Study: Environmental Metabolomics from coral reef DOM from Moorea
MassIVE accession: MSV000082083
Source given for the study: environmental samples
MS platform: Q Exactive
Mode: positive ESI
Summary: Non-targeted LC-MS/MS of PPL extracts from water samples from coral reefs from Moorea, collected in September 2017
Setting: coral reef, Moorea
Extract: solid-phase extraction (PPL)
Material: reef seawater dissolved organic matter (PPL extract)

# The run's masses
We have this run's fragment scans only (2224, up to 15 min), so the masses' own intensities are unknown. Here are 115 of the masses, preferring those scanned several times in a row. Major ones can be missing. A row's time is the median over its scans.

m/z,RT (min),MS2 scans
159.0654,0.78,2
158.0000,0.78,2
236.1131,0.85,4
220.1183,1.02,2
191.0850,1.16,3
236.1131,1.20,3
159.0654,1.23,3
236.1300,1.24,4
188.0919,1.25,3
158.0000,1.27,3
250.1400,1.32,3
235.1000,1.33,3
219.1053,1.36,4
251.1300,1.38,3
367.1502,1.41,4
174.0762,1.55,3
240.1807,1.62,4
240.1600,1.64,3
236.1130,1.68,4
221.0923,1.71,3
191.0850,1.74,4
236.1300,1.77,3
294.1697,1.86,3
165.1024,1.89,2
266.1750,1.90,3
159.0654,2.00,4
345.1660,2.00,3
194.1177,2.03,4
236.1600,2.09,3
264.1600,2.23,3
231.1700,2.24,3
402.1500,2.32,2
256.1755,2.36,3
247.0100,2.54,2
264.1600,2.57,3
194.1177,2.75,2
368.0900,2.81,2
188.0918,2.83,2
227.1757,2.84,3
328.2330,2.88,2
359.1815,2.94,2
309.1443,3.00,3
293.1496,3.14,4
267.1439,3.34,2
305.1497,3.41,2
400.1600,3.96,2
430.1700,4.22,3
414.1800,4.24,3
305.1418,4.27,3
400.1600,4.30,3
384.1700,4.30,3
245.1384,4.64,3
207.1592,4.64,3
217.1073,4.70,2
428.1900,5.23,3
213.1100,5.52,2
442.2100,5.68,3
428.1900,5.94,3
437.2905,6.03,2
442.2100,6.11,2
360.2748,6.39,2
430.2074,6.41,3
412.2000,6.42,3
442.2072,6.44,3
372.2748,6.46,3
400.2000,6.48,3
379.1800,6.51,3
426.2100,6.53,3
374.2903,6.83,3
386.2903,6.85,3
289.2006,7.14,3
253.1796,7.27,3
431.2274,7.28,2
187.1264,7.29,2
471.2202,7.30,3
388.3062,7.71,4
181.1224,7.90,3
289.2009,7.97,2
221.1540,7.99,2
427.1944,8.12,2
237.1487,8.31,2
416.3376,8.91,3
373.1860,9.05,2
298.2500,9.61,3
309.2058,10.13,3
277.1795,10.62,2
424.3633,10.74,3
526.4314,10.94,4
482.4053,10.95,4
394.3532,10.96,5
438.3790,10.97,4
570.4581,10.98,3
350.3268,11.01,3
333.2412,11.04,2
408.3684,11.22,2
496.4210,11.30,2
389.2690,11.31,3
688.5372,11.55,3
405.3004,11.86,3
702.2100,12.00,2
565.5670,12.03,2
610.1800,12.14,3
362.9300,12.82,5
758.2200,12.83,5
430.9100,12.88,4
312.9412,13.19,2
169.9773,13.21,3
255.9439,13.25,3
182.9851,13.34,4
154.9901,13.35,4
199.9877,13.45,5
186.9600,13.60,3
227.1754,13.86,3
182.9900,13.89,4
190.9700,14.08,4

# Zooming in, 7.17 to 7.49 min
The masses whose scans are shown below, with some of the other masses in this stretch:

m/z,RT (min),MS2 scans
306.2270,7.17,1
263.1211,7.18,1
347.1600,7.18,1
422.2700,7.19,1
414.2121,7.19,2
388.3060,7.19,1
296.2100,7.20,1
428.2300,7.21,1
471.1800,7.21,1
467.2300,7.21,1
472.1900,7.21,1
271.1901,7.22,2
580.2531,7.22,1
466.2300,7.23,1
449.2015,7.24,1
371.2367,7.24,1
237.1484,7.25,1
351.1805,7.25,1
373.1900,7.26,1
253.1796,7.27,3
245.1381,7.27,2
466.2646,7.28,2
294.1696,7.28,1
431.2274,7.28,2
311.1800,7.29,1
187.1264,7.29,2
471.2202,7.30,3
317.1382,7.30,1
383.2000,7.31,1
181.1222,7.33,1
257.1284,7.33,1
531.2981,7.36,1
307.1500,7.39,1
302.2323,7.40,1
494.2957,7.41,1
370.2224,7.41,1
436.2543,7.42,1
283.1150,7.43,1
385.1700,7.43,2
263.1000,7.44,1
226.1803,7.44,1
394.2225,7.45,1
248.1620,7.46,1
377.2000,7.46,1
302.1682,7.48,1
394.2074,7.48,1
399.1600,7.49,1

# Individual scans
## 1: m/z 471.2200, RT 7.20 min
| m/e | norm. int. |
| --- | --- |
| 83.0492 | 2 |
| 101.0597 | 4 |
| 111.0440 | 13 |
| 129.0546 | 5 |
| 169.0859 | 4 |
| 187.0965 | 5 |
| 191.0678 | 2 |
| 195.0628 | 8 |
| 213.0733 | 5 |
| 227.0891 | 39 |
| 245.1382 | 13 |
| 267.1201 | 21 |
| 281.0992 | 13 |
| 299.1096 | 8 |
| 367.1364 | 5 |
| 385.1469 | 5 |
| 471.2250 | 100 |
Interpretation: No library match. Candidate ion formulas, none certain: C21H36NaO10+ 0.34; C27H35O5S+ 0.33. Low-mass fragments fit 129.0546 C6H9O3+, 111.0440 C6H7O2+, 101.0597 C5H9O2+.

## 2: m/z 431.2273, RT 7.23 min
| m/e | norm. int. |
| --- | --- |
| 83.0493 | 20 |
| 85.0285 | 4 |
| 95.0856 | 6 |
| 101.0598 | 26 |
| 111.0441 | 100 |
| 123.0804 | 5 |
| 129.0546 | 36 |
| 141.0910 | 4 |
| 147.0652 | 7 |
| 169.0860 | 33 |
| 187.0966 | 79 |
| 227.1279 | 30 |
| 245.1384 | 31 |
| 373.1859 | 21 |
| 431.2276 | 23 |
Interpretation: Fragments: 187.0966 C9H15O4+, 169.0860 C9H13O3+, 129.0546 C6H9O3+, 111.0441 C6H7O2+. The ion is C21H35O9+. (p = 0.92)

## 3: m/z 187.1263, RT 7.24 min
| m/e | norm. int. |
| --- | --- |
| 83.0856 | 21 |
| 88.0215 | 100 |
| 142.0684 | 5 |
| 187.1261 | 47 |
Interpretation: Assigned ions: 142.0684 C7H12NS+, 88.0215 C3H6NS+, 83.0856 C6H11+. Likely 3-cyclohexyl-1,1-dimethylthiourea, CN(C)C(=S)NC1CCCCC1 (C9H18N2S, [M+H]+). (p = 0.76).
Possible structures for C9H18N2S [M+H]+ (probability):
  76% 3-cyclohexyl-1,1-dimethylthiourea, CN(C)C(=S)NC1CCCCC1
  24% not listed

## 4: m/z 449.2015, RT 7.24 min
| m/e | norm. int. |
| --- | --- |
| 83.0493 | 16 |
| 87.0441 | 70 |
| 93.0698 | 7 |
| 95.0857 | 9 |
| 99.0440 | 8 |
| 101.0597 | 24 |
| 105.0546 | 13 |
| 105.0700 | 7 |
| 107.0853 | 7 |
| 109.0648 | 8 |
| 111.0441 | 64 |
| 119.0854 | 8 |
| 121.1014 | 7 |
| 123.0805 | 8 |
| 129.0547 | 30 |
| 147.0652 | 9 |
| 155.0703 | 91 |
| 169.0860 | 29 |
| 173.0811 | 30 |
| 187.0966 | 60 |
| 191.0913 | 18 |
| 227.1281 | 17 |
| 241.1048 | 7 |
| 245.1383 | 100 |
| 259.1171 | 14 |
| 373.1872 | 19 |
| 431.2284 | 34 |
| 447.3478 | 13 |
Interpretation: Assigned ions: 245.1383 C12H21O5+, 155.0703 C8H11O3+, 111.0441 C6H7O2+, 87.0441 C4H7O2+. C20H33O11+; most likely C20H32O11 as [M+H]+. No structure assigned. (p = 0.96).
Possible structures for C20H32O11 [M+H]+ (probability):
  27% CC(O)CC(=O)OC(C)CC(=O)OC(C)CC(=O)OC(C)CC(=O)OC(C)CC(=O)O
  73% not listed

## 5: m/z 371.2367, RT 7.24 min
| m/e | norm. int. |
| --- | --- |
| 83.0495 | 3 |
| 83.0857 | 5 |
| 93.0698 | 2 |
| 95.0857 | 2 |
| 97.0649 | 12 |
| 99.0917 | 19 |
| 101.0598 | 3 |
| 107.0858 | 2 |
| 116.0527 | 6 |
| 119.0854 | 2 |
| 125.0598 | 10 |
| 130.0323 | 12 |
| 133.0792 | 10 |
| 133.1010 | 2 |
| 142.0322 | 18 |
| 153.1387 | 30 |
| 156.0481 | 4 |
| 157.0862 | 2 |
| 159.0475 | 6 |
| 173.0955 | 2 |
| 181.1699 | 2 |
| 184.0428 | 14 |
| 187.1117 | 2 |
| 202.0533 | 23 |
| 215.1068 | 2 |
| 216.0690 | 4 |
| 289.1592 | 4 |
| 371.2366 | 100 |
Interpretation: Best ion formula, uncertain: C19H35N2O3S+. A better scan would help confirm this. (p = 0.79)

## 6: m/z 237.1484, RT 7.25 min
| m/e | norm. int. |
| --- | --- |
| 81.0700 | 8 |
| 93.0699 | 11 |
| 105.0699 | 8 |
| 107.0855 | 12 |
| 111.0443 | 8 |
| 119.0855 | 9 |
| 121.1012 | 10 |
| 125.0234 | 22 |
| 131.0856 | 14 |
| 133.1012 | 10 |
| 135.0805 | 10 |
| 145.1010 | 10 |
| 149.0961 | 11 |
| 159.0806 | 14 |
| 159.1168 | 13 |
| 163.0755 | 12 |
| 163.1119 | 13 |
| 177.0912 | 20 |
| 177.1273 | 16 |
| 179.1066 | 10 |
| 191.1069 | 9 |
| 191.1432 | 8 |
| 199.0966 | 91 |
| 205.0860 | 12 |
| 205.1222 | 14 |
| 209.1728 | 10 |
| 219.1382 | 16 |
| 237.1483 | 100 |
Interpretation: Peaks explained: 219.1382 C14H19O2+, 177.0912 C11H13O2+, 125.0234 C6H5O3+. C14H21O3+; most likely C14H20O3 as [M+H]+. No structure assigned. (p = 0.89)

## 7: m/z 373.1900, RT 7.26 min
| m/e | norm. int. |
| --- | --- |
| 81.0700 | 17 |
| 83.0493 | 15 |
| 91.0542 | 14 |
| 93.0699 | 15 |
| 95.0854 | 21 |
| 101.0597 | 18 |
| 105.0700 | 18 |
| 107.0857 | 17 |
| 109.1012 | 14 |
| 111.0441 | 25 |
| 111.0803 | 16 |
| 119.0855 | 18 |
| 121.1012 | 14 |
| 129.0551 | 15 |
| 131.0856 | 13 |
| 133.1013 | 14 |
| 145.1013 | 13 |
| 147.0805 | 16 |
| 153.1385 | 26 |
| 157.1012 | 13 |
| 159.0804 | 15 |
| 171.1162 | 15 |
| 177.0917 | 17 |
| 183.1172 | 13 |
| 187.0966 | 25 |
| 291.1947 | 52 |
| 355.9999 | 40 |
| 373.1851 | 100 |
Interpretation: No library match. No confident formula. Low-mass fragments fit 153.1385 C9H17N2+, 119.0855 C9H11+, 111.0441 C6H7O2+, 105.0700 C8H9+, 95.0854 C7H11+.

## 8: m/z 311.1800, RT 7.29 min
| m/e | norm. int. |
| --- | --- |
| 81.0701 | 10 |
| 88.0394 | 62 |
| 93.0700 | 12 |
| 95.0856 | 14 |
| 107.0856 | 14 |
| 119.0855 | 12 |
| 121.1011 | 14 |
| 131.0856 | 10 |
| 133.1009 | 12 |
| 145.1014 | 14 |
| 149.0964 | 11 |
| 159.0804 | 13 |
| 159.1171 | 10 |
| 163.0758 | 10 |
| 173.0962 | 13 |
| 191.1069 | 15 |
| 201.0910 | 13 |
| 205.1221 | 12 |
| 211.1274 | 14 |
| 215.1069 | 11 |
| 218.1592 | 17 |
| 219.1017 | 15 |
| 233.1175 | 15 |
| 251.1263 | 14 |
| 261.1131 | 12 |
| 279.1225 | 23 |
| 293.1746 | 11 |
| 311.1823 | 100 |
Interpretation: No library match. No confident formula. Low-mass fragments fit 145.1014 C11H13+, 121.1011 C9H13+, 107.0856 C8H11+, 95.0856 C7H11+, 88.0394 C3H6NO2+.

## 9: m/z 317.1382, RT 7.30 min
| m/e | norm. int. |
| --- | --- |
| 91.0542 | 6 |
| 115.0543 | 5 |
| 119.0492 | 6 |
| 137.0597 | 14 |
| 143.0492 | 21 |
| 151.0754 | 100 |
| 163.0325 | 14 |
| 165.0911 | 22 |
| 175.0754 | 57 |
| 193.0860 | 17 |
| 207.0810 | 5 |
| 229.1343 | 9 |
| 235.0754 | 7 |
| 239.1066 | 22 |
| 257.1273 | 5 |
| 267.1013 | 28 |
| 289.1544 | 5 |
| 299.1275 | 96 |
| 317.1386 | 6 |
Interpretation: Peaks explained: 299.1275 C18H19O4+, 151.0754 C9H11O2+. The ion is C18H21O5+. (p = 1.00)

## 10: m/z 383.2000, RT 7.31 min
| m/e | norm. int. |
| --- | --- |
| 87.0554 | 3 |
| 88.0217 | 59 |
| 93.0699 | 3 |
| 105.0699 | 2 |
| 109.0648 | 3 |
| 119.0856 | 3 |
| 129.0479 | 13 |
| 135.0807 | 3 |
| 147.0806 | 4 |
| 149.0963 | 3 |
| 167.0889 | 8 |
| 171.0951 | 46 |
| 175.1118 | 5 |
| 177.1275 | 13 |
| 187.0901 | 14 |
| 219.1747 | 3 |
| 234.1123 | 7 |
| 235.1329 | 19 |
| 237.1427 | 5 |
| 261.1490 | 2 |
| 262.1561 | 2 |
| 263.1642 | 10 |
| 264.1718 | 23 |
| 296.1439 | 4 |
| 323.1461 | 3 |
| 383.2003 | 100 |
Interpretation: Fragments: 171.0951 C8H15N2S+, 88.0217 C3H6NS+. Best ion formula, uncertain: C19H31N2O4S+. (p = 0.57)

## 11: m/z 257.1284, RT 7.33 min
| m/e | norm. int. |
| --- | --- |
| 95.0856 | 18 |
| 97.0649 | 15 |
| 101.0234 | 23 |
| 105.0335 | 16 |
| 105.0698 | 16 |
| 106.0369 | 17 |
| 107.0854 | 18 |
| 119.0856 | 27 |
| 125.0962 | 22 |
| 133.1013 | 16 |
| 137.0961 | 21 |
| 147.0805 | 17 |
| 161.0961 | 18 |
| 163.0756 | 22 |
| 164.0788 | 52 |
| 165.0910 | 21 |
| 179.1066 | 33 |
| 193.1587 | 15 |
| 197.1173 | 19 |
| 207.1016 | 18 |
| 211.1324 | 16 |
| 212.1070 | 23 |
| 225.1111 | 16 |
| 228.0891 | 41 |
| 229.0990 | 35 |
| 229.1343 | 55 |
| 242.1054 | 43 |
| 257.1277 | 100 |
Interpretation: Best ion formula, uncertain: C15H17N2O2+. A better scan would help confirm this. (p = 0.80)

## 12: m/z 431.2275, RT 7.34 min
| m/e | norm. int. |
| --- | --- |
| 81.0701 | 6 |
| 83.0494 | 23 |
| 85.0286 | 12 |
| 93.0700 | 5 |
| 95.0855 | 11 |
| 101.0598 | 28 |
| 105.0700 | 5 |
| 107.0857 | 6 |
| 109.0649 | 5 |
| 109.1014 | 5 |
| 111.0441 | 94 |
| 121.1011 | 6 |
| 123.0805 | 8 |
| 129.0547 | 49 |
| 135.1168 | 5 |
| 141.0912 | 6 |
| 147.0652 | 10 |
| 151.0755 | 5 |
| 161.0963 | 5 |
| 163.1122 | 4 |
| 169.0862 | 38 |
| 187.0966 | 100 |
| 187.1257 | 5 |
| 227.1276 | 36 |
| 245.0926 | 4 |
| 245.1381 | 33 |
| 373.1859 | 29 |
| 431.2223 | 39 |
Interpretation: Peaks explained: 187.0966 C9H15O4+, 129.0547 C6H9O3+, 111.0441 C6H7O2+. C21H35O9+; most likely C21H34O9 as [M+H]+. No structure assigned. (p = 0.83)

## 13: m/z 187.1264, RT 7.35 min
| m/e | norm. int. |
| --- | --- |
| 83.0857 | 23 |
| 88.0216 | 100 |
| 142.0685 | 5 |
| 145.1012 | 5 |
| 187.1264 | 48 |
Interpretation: Assigned ions: 142.0685 C7H12NS+, 88.0216 C3H6NS+, 83.0857 C6H11+. Likely 3-cyclohexyl-1,1-dimethylthiourea, CN(C)C(=S)NC1CCCCC1 (C9H18N2S, [M+H]+). (p = 0.74).
Possible structures for C9H18N2S [M+H]+ (probability):
  74% 3-cyclohexyl-1,1-dimethylthiourea, CN(C)C(=S)NC1CCCCC1
  26% not listed

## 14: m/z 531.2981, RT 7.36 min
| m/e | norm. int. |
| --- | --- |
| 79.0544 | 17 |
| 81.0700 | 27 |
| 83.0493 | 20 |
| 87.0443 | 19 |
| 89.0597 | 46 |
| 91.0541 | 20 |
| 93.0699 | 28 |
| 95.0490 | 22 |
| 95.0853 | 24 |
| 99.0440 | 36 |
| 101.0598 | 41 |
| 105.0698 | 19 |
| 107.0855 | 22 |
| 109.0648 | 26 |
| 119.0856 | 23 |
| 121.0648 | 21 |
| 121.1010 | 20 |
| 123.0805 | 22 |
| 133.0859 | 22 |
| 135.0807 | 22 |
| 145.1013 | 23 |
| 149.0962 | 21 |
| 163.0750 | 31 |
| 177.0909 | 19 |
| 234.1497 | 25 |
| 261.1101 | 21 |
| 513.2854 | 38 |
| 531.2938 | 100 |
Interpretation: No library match. No confident formula. Low-mass fragments fit 101.0598 C5H9O2+, 99.0440 C5H7O2+, 93.0699 C7H9+, 89.0597 C4H9O2+, 81.0700 C6H9+. Possible markers: 89.0597 (polyethylene glycol unit).

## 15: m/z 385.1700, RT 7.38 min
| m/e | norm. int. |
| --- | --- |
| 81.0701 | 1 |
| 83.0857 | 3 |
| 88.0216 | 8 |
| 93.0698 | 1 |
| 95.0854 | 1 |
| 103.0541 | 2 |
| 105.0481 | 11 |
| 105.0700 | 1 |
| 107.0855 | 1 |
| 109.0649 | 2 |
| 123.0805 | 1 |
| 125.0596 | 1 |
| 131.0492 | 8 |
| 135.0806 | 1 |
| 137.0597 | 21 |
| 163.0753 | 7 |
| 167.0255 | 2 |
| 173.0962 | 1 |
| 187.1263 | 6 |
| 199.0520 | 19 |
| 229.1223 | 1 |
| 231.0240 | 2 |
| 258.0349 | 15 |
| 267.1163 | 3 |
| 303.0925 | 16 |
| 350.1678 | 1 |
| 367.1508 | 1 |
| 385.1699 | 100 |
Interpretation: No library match. No confident formula. Low-mass fragments fit 123.0805 C8H11O+, 109.0649 C7H9O+, 105.0700 C8H9+, 103.0541 C8H7+, 83.0857 C6H11+.

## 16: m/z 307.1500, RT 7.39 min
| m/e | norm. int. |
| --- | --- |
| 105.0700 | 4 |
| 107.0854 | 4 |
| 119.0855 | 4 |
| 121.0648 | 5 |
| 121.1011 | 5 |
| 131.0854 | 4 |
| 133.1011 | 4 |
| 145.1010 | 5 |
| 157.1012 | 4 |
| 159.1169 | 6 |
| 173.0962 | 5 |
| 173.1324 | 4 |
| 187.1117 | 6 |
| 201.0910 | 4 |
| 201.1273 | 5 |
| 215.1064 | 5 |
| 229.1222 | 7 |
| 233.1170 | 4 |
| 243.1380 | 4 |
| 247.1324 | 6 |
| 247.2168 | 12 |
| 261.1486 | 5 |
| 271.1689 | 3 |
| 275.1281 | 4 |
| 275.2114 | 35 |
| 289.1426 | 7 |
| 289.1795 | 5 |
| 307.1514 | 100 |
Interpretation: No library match. No confident formula. Low-mass fragments fit 145.1010 C11H13+, 133.1011 C10H13+, 121.1011 C9H13+, 121.0648 C8H9O+, 119.0855 C9H11+.

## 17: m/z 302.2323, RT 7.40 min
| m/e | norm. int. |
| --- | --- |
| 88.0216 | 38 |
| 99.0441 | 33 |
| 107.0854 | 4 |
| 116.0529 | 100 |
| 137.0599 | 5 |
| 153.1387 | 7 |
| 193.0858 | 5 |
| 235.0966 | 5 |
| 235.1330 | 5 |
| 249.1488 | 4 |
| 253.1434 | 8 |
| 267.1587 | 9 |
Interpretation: The ion is C16H32NO4+. A better scan would help confirm this. Some main peaks are unassigned, so the spectrum may be mixed.

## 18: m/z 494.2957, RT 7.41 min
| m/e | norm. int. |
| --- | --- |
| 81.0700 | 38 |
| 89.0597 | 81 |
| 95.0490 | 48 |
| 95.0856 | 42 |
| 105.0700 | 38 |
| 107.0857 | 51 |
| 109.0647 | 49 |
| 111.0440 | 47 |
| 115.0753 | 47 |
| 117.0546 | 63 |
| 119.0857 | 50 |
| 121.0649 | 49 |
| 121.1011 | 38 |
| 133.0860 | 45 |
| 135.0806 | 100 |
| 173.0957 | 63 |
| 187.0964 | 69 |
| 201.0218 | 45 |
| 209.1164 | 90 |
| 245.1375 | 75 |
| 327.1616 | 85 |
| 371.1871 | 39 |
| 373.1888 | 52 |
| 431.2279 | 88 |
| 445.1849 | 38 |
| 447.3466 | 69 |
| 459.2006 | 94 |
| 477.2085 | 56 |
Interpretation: C23H44NO10+; most likely C23H40O10 as [M+NH4]+. No structure assigned. A better scan would help confirm this. (p = 0.73)

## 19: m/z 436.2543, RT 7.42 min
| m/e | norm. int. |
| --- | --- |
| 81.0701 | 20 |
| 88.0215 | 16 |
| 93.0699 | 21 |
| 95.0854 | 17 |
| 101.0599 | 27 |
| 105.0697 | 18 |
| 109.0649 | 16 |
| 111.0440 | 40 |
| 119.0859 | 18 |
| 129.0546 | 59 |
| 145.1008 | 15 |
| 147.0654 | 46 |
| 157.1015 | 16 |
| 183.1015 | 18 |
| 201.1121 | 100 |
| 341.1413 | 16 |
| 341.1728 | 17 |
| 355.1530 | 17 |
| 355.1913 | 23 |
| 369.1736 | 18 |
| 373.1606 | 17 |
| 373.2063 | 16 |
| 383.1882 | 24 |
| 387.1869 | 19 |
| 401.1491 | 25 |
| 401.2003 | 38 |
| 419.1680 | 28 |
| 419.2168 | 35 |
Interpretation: Best ion formula, uncertain: C20H38NO9+. This ion alone may not settle the call. (p = 0.85)

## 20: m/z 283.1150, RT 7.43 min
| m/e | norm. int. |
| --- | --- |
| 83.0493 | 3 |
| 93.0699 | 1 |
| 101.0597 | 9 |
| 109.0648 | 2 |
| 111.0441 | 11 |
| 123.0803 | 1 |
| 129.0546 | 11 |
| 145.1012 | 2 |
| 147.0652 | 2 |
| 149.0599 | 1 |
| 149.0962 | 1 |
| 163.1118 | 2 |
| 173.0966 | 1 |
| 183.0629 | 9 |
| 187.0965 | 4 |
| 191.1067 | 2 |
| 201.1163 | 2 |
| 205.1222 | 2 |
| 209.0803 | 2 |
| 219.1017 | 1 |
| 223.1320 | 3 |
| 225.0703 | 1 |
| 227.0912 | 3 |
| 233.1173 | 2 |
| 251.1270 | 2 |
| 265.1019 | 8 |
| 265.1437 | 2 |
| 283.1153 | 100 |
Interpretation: The ion is C12H20NaO6+. This ion alone may not settle the call. (p = 0.96)

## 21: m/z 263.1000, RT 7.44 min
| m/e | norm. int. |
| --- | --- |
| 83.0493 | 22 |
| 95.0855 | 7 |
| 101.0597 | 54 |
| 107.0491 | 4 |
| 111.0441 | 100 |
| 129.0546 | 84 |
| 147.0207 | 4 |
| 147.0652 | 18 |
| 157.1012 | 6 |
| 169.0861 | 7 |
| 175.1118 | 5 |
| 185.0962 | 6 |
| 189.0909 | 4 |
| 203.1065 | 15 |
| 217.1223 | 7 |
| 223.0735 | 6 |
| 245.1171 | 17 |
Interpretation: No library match. No confident formula. Low-mass fragments fit 147.0652 C6H11O4+, 129.0546 C6H9O3+, 111.0441 C6H7O2+, 101.0597 C5H9O2+, 83.0493 C5H7O+.

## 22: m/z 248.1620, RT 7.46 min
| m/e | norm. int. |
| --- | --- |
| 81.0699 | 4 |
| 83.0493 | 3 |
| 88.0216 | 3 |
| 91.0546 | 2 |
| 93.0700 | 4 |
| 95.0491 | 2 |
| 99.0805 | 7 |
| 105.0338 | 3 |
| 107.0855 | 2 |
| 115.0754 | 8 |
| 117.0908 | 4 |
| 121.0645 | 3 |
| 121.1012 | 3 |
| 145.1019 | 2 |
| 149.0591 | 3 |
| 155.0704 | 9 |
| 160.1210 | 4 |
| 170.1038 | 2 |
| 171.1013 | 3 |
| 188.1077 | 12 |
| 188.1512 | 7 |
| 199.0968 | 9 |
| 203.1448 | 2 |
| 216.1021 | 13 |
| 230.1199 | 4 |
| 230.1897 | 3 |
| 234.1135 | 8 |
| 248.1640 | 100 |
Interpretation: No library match. No confident formula. Low-mass fragments fit 117.0908 C6H13O2+, 115.0754 C6H11O2+, 99.0805 C6H11O+, 93.0700 C7H9+, 81.0699 C6H9+.

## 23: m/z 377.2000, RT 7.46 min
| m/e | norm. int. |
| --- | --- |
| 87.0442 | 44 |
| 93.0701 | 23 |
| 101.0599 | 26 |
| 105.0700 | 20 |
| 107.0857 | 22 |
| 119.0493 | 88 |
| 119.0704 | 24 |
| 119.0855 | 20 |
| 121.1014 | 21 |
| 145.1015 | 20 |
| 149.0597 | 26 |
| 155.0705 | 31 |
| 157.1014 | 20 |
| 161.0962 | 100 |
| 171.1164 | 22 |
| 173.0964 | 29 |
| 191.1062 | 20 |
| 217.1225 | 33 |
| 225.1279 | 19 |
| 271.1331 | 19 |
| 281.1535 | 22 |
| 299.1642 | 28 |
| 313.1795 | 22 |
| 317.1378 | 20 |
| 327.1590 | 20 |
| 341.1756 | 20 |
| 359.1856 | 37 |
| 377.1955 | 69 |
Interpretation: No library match. Candidate ion formulas, none certain: C20H30N2O3P+ 0.14. Low-mass fragments fit 155.0705 C8H11O3+, 119.0704 C5H11O3+, 101.0599 C5H9O2+, 93.0701 C7H9+, 87.0442 C4H7O2+.

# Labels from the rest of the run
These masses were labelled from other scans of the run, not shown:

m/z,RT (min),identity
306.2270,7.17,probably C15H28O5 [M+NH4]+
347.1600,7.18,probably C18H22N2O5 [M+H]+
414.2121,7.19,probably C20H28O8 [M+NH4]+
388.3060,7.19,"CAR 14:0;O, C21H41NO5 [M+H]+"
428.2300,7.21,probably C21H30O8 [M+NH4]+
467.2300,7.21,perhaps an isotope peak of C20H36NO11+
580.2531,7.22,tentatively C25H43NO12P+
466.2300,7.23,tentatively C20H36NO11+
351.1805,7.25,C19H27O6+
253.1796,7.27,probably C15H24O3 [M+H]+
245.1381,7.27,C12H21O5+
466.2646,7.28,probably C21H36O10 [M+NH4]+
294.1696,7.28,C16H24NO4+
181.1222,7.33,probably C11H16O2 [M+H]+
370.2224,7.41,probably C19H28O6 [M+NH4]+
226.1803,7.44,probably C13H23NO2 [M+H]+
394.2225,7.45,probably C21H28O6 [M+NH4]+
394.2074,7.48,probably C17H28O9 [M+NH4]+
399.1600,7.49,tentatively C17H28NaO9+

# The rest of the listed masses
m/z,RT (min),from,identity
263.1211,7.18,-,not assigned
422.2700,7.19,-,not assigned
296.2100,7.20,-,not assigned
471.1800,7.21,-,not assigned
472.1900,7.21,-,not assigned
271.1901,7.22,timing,probably [M+H-H2O]+ of the molecule that gives 306.2270 (C15H28O5)
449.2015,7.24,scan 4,probably C20H32O11 [M+H]+
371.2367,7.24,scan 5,tentatively C19H35N2O3S+
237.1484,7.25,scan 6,probably C14H20O3 [M+H]+
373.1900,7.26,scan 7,not assigned
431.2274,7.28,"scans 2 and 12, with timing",probably [M+H-H2O]+ of the molecule that gives 466.2646 (C21H36O10)
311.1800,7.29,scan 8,not assigned
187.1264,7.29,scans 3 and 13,"likely 3-cyclohexyl-1,1-dimethylthiourea, C9H18N2S [M+H]+"
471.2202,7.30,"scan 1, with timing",probably [M+Na]+ of the molecule that gives 466.2646 (C21H36O10)
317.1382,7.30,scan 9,C18H21O5+
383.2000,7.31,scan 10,tentatively C19H31N2O4S+
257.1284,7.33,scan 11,tentatively C15H17N2O2+
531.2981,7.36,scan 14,not assigned
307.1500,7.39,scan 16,not assigned
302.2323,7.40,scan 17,probably C16H32NO4+ (the spectrum may be mixed)
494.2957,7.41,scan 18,probably C23H40O10 [M+NH4]+
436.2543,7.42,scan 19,tentatively C20H38NO9+
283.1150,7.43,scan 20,probably C12H20NaO6+
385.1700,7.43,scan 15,not assigned
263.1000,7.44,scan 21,not assigned
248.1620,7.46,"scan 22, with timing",probably [M+Na]+ of the molecule that gives 226.1803 (C13H23NO2)
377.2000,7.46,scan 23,not assigned
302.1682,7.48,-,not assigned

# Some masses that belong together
- At 7.17 min, 2 masses probably come from one molecule, C15H28O5: 306.2270 [M+NH4]+ and 271.1901 [M+H-H2O]+.
- At 7.28 min, 3 masses probably come from one molecule, C21H36O10: 466.2646 [M+NH4]+, 471.2202 [M+Na]+ and 431.2274 [M+H-H2O]+.
- At 7.44 min, 2 masses probably come from one molecule, C13H23NO2: 226.1803 [M+H]+ and 248.1620 [M+Na]+.